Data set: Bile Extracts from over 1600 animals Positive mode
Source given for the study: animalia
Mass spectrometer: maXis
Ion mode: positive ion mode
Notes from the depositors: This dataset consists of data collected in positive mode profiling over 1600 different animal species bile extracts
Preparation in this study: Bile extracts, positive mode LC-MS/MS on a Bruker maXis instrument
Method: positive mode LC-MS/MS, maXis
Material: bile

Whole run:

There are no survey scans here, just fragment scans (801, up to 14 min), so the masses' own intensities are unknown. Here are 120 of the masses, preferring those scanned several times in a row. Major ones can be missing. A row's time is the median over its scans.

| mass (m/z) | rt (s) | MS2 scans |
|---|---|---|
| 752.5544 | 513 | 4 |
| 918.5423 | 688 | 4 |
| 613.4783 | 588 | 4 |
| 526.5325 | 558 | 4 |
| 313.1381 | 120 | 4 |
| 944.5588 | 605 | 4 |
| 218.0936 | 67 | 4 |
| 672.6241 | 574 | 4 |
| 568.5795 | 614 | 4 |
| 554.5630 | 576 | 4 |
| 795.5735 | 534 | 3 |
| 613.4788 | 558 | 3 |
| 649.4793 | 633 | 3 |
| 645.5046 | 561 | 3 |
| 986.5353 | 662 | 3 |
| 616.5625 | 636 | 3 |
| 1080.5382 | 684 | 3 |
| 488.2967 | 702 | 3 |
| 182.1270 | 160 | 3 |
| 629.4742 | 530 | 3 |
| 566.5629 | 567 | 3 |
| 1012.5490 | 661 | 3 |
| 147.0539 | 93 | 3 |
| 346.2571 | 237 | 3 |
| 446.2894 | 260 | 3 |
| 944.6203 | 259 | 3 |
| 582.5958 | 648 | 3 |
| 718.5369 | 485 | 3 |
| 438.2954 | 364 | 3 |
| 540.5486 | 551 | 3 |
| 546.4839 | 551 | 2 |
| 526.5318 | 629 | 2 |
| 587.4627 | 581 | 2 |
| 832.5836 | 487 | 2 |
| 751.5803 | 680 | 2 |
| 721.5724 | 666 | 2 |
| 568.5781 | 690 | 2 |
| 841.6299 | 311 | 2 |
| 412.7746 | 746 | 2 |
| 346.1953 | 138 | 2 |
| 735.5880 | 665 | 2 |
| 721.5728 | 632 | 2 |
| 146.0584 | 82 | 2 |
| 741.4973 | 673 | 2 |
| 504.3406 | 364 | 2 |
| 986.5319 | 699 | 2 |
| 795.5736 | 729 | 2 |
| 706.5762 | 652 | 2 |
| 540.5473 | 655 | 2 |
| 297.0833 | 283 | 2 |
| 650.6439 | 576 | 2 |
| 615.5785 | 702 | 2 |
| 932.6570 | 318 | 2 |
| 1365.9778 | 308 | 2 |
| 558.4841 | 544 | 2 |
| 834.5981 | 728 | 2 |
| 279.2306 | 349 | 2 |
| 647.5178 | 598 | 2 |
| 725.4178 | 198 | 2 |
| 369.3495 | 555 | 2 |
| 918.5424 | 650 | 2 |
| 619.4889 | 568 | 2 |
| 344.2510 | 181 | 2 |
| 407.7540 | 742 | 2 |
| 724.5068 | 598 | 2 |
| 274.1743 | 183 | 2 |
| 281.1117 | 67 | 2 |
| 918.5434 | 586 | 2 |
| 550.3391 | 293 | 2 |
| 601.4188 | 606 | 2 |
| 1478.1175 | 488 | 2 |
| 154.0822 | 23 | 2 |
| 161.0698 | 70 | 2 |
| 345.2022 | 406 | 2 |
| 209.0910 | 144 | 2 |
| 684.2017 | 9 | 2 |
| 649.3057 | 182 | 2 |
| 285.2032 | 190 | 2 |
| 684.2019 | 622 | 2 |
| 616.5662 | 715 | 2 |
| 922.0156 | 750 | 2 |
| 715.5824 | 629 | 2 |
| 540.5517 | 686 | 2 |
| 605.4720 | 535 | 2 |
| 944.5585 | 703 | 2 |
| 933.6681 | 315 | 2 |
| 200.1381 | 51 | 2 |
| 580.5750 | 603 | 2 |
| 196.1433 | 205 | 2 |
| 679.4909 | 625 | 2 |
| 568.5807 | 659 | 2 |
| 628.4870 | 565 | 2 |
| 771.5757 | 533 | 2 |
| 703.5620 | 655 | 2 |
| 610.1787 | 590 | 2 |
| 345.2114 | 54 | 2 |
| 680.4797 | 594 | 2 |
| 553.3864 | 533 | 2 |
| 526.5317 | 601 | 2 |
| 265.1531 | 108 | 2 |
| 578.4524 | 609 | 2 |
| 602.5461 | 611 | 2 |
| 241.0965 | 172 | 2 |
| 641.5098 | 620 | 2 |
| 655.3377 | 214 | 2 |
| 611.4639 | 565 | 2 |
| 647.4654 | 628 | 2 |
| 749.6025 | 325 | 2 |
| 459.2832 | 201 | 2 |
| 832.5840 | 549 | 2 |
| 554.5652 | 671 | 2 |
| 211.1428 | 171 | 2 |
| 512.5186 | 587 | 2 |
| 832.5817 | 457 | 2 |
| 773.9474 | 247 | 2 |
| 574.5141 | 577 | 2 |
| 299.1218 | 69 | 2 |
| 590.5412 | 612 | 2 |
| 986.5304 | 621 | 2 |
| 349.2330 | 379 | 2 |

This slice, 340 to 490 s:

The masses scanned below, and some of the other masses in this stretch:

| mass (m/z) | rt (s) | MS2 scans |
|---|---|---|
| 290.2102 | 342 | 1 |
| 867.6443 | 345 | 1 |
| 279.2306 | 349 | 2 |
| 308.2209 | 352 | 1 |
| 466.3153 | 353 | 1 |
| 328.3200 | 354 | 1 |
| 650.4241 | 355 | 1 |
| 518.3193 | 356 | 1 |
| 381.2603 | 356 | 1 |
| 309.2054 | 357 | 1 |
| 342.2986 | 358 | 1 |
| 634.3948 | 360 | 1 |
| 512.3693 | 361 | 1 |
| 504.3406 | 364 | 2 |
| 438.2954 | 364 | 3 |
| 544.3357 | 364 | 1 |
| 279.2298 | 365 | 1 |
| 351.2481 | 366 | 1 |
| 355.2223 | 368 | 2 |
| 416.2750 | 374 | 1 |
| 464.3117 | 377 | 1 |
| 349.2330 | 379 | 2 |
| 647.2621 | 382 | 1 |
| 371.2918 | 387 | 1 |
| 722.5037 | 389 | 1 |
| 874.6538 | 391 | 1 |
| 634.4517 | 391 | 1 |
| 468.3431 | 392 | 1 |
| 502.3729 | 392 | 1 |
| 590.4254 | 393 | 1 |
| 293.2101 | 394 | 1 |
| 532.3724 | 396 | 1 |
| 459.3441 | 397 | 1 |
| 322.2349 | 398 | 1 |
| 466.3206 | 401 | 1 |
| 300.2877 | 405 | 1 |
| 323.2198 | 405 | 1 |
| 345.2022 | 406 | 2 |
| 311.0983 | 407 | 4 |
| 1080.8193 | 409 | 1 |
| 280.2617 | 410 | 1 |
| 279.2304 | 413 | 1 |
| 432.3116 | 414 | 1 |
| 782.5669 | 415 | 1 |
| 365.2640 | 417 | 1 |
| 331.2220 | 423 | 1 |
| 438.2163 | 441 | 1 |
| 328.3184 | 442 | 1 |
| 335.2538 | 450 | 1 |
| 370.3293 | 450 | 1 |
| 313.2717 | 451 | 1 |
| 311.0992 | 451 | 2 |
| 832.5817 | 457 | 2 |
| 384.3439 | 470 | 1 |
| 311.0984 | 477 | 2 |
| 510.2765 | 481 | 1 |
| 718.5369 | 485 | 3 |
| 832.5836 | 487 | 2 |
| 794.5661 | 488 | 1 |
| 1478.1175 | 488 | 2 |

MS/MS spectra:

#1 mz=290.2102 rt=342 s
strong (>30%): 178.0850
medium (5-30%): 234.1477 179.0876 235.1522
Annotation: The ion is C18H28NO2+. (p = 0.98).
Peak assignments: 178.0850: C10H12NO2+; 234.1477: C14H20NO2+ (loss of C4H8)

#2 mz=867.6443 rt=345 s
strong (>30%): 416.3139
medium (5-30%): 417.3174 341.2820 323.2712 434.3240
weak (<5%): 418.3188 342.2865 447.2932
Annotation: The ion is C52H87N2O8+. (p = 0.98). Likely class: Steroids and steroid derivatives.
Peak assignments: 323.2712: C24H35+; 341.2820: C24H37O+; 416.3139: C26H42NO3+; 434.3240: C26H44NO4+

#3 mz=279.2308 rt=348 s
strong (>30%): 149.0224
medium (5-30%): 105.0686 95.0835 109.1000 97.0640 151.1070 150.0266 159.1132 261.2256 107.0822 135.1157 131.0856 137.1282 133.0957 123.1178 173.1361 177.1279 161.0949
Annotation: Best ion formula, uncertain: C18H31O2+. Much of the strong signal is not assigned to this ion.

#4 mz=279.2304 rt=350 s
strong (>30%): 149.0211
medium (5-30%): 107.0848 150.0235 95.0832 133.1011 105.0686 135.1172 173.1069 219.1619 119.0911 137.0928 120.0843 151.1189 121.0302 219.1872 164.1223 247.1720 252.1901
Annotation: Best ion formula, uncertain: C18H31O2+. Much of the strong signal is not assigned to this ion.

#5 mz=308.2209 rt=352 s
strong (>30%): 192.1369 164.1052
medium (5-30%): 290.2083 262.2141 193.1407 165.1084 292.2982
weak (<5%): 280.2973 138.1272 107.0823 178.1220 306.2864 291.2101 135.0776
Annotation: The ion is C18H30NO3+. (p = 1.00).
Peak assignments: 138.1272: C9H16N+; 164.1052: C10H14NO+; 178.1220: C11H16NO+; 192.1369: C12H18NO+; 262.2141: C17H28NO+ (loss of CH2O2); 290.2083: C18H28NO2+ (loss of H2O)

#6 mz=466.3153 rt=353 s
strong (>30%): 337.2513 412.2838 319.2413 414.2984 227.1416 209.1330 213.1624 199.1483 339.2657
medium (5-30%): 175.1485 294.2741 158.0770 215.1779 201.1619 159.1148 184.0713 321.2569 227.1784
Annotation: Formula C26H43NO6, ion [M+H]+. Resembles glycocholic acid (CC(CCC(=O)NCC(=O)O)C1CCC2C3C(O)CC4CC(O)CCC4(C)C3CC(O)C12C) but not peak for peak; possibly an isomer. The isomer glycohyocholic acid (CC(CCC(=O)NCC(=O)O)C1CCC2C3C(O)C(O)C4CC(O)CCC4(C)C3CCC12C) fits about as well. (Lipids and lipid-like molecules > Steroids and steroid derivatives).
Peak assignments: 159.1148: C12H15+; 175.1485: C13H19+; 199.1483: C15H19+; 201.1619: C15H21+; 209.1330: C16H17+; 213.1624: C16H21+; 227.1416: C16H19O+; 227.1784: C17H23+; 319.2413: C24H31+; 337.2513: C24H33O+; 412.2838: C26H38NO3+ (loss of 3 H2O)

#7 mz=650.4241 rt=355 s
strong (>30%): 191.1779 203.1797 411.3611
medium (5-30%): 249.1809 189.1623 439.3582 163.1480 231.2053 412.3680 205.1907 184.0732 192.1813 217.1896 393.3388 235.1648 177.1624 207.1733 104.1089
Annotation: Best ion formula, uncertain: C36H60NO9+. (p = 0.66).
Peak assignments: 163.1480: C12H19+; 177.1624: C13H21+; 189.1623: C14H21+; 191.1779: C14H23+; 203.1797: C15H23+; 207.1733: C14H23O+; 411.3611: C29H47O+; 439.3582: C30H47O2+
Structure candidates for C36H56O9 [M+NH4]+, most likely first: 6% CC1CCC2(C(=O)O)CCC3(C)C(=CCC4C5(C)CCC(OC(=O)C(O)C(O)C(O)C(O)C=O)C(C)(C)C5CCC43C)C2C1C; 5% Calenduloside E, CC1(C)CCC2(C(=O)O)CCC3(C)C(=CCC4C5(C)CCC(OC6OC(C(=O)O)C(O)C(O)C6O)C(C)(C)C5CCC43C)C2C1; 5% CC1CCC2(C(=O)O)CCC3(C)C(=CCC4C5(C)CCC(OC(=O)C(=O)C(O)C(O)C(O)CO)C(C)(C)C5CCC43C)C2C1C; 3% CC1(C)CCC2(C(=O)OC3OC(C(=O)O)C(O)C(O)C3O)CCC3(C)C(=CCC4C5(C)CCC(O)C(C)(C)C5CCC43C)C2C1 (in silico); 81% none of these

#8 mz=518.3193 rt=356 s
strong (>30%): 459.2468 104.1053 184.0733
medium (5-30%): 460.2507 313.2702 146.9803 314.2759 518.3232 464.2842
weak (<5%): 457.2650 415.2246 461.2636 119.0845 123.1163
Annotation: Level 3: C24H50NO7P | [M+Na]+ | LPC 16:0 or isomer. Class: lysophosphatidylcholine.
Peak assignments: 104.1053: C5H14NO+; 119.0845: C9H11+; 123.1163: C9H15+; 146.9803: C2H5NaO4P+; 313.2702: C19H37O3+; 459.2468: C21H41NaO7P+ (loss of C3H9N); 518.3232: C24H50NNaO7P+ precursor

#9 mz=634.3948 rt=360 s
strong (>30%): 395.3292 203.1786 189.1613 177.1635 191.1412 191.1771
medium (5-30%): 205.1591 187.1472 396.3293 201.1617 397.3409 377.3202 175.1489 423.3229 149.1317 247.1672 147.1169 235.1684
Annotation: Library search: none. Formula: undetermined. Small ions: 149.1317 C11H17+, 147.1169 C11H15+.

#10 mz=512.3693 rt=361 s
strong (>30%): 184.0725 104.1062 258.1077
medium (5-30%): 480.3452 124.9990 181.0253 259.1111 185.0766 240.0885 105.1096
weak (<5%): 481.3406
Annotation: Ion C25H55NO7P+, likely [M+H]+ of C25H54NO7P; structure open. (p = 0.94). Likely class: Glycerophospholipids.
Peak assignments: 104.1062: C5H14NO+; 124.9990: C2H6O4P+; 181.0253: C5H10O5P+; 184.0725: C5H15NO4P+; 258.1077: C8H21NO6P+; 480.3452: C24H51NO6P+ (loss of CH4O)
Structure candidates for C25H54NO7P [M+H]+, most likely first: 23% 1-O-(2-methoxyhexadecyl)-glycerol-3-phosphocholine, CCCCCCCCCCCCCCC(COCC(O)COP(=O)([O-])OCC[N+](C)(C)C)OC; 13% CCCCCCCCCCCCCCCC(OC)OCC(O)COP(=O)([O-])OCC[N+](C)(C)C (in silico); 64% none of these

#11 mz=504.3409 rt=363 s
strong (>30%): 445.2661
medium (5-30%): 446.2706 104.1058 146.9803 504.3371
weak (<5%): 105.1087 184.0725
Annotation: Tentatively the lipid LPC O-16:0 (C24H52NO6P, [M+Na]+). (p = 0.61).
Peak assignments: 104.1058: C5H14NO+; 146.9803: C2H5NaO4P+; 445.2661: C21H43NaO6P+ (loss of C3H9N); 504.3371: C24H52NNaO6P+ precursor

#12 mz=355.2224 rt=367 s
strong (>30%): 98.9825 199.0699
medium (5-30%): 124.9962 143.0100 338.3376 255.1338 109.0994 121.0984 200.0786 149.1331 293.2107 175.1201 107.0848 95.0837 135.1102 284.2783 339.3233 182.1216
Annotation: The ion is C16H36O6P+. This scan alone may not settle the call. Much of the strong signal is not assigned to this ion.

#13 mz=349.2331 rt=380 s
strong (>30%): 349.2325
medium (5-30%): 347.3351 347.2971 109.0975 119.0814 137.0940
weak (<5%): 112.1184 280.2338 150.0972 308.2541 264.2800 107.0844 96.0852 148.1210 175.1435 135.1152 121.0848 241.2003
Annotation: Best ion formula, uncertain: C21H33O4+. This scan alone may not settle the call.

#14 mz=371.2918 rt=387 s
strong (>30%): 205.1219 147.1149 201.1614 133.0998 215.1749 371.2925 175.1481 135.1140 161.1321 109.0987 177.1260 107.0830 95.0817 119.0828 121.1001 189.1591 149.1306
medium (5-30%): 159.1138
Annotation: The ion is C25H39O2+. (p = 1.00). Likely class: Steroids and steroid derivatives.
Peak assignments: 121.1001: C9H13+; 133.0998: C10H13+; 147.1149: C11H15+; 149.1306: C11H17+; 161.1321: C12H17+; 175.1481: C13H19+; 177.1260: C12H17O+; 201.1614: C15H21+; 205.1219: C13H17O2+; 371.2925: C25H39O2+ precursor

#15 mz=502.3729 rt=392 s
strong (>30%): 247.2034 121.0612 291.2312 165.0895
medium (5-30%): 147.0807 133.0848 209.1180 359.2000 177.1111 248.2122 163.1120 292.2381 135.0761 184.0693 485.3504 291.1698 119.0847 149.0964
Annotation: The ion is C27H52NO7+. (p = 1.00). Likely class: Benzene and substituted derivatives.
Peak assignments: 119.0847: C9H11+; 147.0807: C10H11O+; 149.0964: C10H13O+; 163.1120: C11H15O+; 165.0895: C10H13O2+; 247.2034: C17H27O+

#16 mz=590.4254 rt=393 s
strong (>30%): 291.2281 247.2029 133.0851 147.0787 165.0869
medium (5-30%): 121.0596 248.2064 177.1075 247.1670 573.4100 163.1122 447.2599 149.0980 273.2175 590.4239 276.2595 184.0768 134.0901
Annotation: Ion C31H60NO9+, likely [M+NH4]+ of C31H56O9; structure open. (p = 0.92).
Peak assignments: 147.0787: C10H11O+; 163.1122: C11H15O+; 247.1670: C16H23O2+; 247.2029: C17H27O+; 273.2175: C19H29O+; 291.2281: C19H31O2+; 447.2599: C22H39O9+; 590.4239: C31H60NO9+ precursor
Structure candidates for C31H56O9 [M+NH4]+, most likely first: 48% CCCCCCCCCc1ccc(OCCOCCOCCOCCOCCOCCOCCOCCO)cc1; 4% CCC(C)CCC(CC)c1ccc(OCCOCCOCCOCCOCCOCCOCCOCCO)cc1; 4% CCCCCCC(C)(C)c1ccc(OCCOCCOCCOCCOCCOCCOCCOCCO)cc1; 3% CCCCC(CCCC)c1ccc(OCCOCCOCCOCCOCCOCCOCCOCCO)cc1; 41% none of these

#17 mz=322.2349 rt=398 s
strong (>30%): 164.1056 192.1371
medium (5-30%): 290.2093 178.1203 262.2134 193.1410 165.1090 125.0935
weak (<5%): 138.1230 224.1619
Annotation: The ion is C19H32NO3+. (p = 0.93).
Peak assignments: 164.1056: C10H14NO+; 178.1203: C11H16NO+; 192.1371: C12H18NO+; 262.2134: C17H28NO+ (loss of C2H4O2); 290.2093: C18H28NO2+ (loss of CH4O)

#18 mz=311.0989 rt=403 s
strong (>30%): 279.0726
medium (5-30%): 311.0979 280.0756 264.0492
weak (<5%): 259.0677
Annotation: Tentatively COC(=O)c1cccnc1Nc1cccc(C(F)(F)F)c1C (C15H13F3N2O2, [M+H]+). (p = 0.70).
Peak assignments: 279.0726: C14H10F3N2O+ (loss of CH4O); 311.0979: C15H14F3N2O2+ precursor
Structure candidates for C15H13F3N2O2 [M+H]+, most likely first: 70% COC(=O)c1cccnc1Nc1cccc(C(F)(F)F)c1C; 30% none of these

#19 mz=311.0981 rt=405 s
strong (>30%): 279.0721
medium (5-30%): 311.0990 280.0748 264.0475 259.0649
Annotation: Tentatively COC(=O)c1cccnc1Nc1cccc(C(F)(F)F)c1C (C15H13F3N2O2, [M+H]+). (p = 0.70).
Peak assignments: 259.0649: C14H9F2N2O+; 279.0721: C14H10F3N2O+ (loss of CH4O); 311.0990: C15H14F3N2O2+ precursor
Structure candidates for C15H13F3N2O2 [M+H]+, most likely first: 70% COC(=O)c1cccnc1Nc1cccc(C(F)(F)F)c1C; 30% none of these

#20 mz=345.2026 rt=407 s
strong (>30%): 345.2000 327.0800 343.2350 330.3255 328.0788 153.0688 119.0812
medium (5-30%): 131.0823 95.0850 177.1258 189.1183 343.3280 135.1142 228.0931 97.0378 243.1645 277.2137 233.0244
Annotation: The ion is C19H30NaO4+. This ion alone may not settle the call.

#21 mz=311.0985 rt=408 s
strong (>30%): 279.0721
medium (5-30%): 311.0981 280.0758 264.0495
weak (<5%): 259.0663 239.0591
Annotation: Tentatively COC(=O)c1cccnc1Nc1cccc(C(F)(F)F)c1C (C15H13F3N2O2, [M+H]+). (p = 0.70).
Peak assignments: 279.0721: C14H10F3N2O+ (loss of CH4O); 311.0981: C15H14F3N2O2+ precursor
Structure candidates for C15H13F3N2O2 [M+H]+, most likely first: 70% COC(=O)c1cccnc1Nc1cccc(C(F)(F)F)c1C; 30% none of these

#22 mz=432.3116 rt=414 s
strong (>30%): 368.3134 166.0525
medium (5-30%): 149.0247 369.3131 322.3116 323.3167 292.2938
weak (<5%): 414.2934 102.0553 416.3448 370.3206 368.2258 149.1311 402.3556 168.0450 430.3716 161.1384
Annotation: Ion C23H46NO4S+, likely [M+H]+ of C23H45NO4S; structure open. (p = 0.97). Likely class: Carboxylic acids and derivatives.
Peak assignments: 149.0247: C5H9O3S+; 166.0525: C5H12NO3S+; 322.3116: C21H40NO+; 368.3134: C22H42NO3+ (loss of CH4OS)
Structure candidates for C23H45NO4S [M+H]+, most likely first: 13% 4-methylsulfinyl-2-(octadecanoylamino)butanoic acid, CCCCCCCCCCCCCCCCCC(=O)NC(CCS(C)=O)C(=O)O (in silico); 87% none of these

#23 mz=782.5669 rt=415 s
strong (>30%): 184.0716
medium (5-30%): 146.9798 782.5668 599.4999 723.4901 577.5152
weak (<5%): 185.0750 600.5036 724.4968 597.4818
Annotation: Tentative: PC 34:1 (C42H82NO8P, [M+Na]+).
Peak assignments: 146.9798: C2H5NaO4P+; 723.4901: C39H73NaO8P+ (loss of C3H9N); 782.5668: C42H82NNaO8P+ precursor

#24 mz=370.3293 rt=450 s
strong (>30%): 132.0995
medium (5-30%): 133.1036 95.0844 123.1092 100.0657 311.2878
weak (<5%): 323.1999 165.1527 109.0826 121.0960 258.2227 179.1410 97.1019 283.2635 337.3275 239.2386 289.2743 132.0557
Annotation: Best ion formula, uncertain: C22H44NO3+. Much of the strong signal is not assigned to this ion.

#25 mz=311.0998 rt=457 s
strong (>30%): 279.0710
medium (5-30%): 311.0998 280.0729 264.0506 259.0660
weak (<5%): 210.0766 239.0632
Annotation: Tentatively COC(=O)c1cccnc1Nc1cccc(C(F)(F)F)c1C (C15H13F3N2O2, [M+H]+). (p = 0.69).
Peak assignments: 279.0710: C14H10F3N2O+ (loss of CH4O); 311.0998: C15H14F3N2O2+ precursor
Structure candidates for C15H13F3N2O2 [M+H]+, most likely first: 69% COC(=O)c1cccnc1Nc1cccc(C(F)(F)F)c1C; 31% none of these

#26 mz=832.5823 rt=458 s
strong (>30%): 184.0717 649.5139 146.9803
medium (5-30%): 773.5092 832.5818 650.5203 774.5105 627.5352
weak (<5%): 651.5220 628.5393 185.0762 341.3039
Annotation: Best ion formula, uncertain: C46H84NNaO8P+. (p = 0.61). Likely class: Glycerophospholipids.
Peak assignments: 146.9803: C2H5NaO4P+; 627.5352: C41H71O4+; 773.5092: C43H75NaO8P+ (loss of C3H9N); 832.5818: C46H84NNaO8P+ precursor

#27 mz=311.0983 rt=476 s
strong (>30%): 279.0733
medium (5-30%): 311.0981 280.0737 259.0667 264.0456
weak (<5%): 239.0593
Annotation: Tentatively COC(=O)c1cccnc1Nc1cccc(C(F)(F)F)c1C (C15H13F3N2O2, [M+H]+). (p = 0.70).
Peak assignments: 279.0733: C14H10F3N2O+ (loss of CH4O); 311.0981: C15H14F3N2O2+ precursor
Structure candidates for C15H13F3N2O2 [M+H]+, most likely first: 70% COC(=O)c1cccnc1Nc1cccc(C(F)(F)F)c1C; 30% none of these

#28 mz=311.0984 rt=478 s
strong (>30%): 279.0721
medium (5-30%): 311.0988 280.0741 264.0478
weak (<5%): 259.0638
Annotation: Tentatively COC(=O)c1cccnc1Nc1cccc(C(F)(F)F)c1C (C15H13F3N2O2, [M+H]+). (p = 0.70).
Peak assignments: 279.0721: C14H10F3N2O+ (loss of CH4O); 311.0988: C15H14F3N2O2+ precursor
Structure candidates for C15H13F3N2O2 [M+H]+, most likely first: 70% COC(=O)c1cccnc1Nc1cccc(C(F)(F)F)c1C; 30% none of these

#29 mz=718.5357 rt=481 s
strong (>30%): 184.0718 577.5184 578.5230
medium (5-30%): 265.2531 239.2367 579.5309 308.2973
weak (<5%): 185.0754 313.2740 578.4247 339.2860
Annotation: The ion is C39H77NO8P+. (p = 1.00).
Peak assignments: 184.0718: C5H15NO4P+; 239.2367: C16H31O+; 265.2531: C18H33O+; 577.5184: C37H69O4+; 579.5309: C37H71O4+

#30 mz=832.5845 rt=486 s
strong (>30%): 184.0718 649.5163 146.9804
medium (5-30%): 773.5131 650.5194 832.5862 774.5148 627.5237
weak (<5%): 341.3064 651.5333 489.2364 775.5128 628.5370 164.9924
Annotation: Best ion formula, uncertain: C46H84NNaO8P+. (p = 0.61). Likely class: Glycerophospholipids.
Peak assignments: 146.9804: C2H5NaO4P+; 832.5862: C46H84NNaO8P+ precursor

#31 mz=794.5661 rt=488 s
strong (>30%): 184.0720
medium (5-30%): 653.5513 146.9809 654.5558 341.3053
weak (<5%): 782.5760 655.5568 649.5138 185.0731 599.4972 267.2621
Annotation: The ion is C45H81NO8P+. (p = 1.00). Likely class: Glycerophospholipids.
Peak assignments: 184.0720: C5H15NO4P+; 341.3053: C21H41O3+; 653.5513: C43H73O4+

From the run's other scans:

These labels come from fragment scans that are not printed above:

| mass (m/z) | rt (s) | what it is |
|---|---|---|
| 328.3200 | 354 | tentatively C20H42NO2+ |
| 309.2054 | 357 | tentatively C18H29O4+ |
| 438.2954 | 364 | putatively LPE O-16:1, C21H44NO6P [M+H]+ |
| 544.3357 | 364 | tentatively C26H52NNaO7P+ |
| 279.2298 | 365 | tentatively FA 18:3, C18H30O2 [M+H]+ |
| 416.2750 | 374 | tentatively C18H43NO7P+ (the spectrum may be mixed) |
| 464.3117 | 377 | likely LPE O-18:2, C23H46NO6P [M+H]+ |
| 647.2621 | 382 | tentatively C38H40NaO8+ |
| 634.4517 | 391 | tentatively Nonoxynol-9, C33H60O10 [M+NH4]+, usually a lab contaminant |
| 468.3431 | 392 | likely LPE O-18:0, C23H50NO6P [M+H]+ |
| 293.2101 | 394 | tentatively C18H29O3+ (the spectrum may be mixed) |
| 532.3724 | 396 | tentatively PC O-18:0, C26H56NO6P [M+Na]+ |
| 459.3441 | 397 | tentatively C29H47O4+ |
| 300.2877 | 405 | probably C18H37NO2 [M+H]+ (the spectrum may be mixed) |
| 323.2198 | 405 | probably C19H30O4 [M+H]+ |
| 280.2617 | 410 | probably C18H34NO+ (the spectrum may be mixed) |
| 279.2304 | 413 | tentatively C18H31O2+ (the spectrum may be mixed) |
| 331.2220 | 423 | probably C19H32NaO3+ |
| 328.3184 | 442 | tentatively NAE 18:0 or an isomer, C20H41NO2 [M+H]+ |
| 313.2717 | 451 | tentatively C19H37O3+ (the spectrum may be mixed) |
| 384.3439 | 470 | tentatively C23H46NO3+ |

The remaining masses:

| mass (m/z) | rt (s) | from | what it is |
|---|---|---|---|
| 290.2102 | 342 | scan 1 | C18H28NO2+ |
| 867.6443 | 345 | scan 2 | C52H87N2O8+ |
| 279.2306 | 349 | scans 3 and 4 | tentatively C18H31O2+ (the spectrum may be mixed) |
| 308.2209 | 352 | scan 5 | C18H30NO3+ |
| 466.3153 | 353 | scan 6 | tentatively glycocholic acid or an isomer, C26H43NO6 [M+H]+ |
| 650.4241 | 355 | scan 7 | tentatively C36H60NO9+ |
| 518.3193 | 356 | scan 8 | tentatively LPC 16:0 or an isomer, C24H50NO7P [M+Na]+ |
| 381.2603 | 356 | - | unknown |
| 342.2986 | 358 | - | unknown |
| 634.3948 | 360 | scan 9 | unknown |
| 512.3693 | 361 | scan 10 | probably C25H54NO7P [M+H]+ |
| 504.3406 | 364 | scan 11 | tentatively LPC O-16:0, C24H52NO6P [M+Na]+ |
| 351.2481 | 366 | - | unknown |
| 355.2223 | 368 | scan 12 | probably C16H36O6P+ (the spectrum may be mixed) |
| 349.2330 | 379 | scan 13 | tentatively C21H33O4+ |
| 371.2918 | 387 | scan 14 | C25H39O2+ |
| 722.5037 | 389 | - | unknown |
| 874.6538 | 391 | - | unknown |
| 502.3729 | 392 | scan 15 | C27H52NO7+ |
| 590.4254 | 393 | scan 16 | probably C31H56O9 [M+NH4]+ |
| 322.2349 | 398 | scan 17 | C19H32NO3+ |
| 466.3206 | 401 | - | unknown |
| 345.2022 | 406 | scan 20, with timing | probably [M+Na]+ of the molecule that gives 323.2198 (C19H30O4) |
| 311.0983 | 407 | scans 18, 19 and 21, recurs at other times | tentatively COC(=O)c1cccnc1Nc1cccc(C(F)(F)F)c1C, C15H13F3N2O2 [M+H]+ (perhaps background, or a peak's tail) |
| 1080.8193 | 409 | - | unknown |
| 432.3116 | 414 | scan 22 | probably C23H45NO4S [M+H]+ |
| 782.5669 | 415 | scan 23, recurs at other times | tentatively PC 34:1 or an isomer, C42H82NO8P [M+Na]+ (perhaps background, or a peak's tail) |
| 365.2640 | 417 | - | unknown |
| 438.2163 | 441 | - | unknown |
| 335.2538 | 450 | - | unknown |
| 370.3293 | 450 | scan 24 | tentatively C22H44NO3+ (the spectrum may be mixed) |
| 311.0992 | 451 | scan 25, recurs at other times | tentatively COC(=O)c1cccnc1Nc1cccc(C(F)(F)F)c1C, C15H13F3N2O2 [M+H]+ (perhaps background, or a peak's tail) |
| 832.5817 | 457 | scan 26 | tentatively C46H84NNaO8P+ |
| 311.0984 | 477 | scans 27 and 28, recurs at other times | tentatively COC(=O)c1cccnc1Nc1cccc(C(F)(F)F)c1C, C15H13F3N2O2 [M+H]+ (perhaps background, or a peak's tail) |
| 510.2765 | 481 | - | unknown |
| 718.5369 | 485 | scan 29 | C39H77NO8P+ |
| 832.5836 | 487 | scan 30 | tentatively C46H84NNaO8P+ |
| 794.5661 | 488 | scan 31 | C45H81NO8P+ |
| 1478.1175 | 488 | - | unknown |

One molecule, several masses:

- At 405 s, 2 masses probably come from one molecule, C19H30O4: 323.2198 [M+H]+ and 345.2022 [M+Na]+.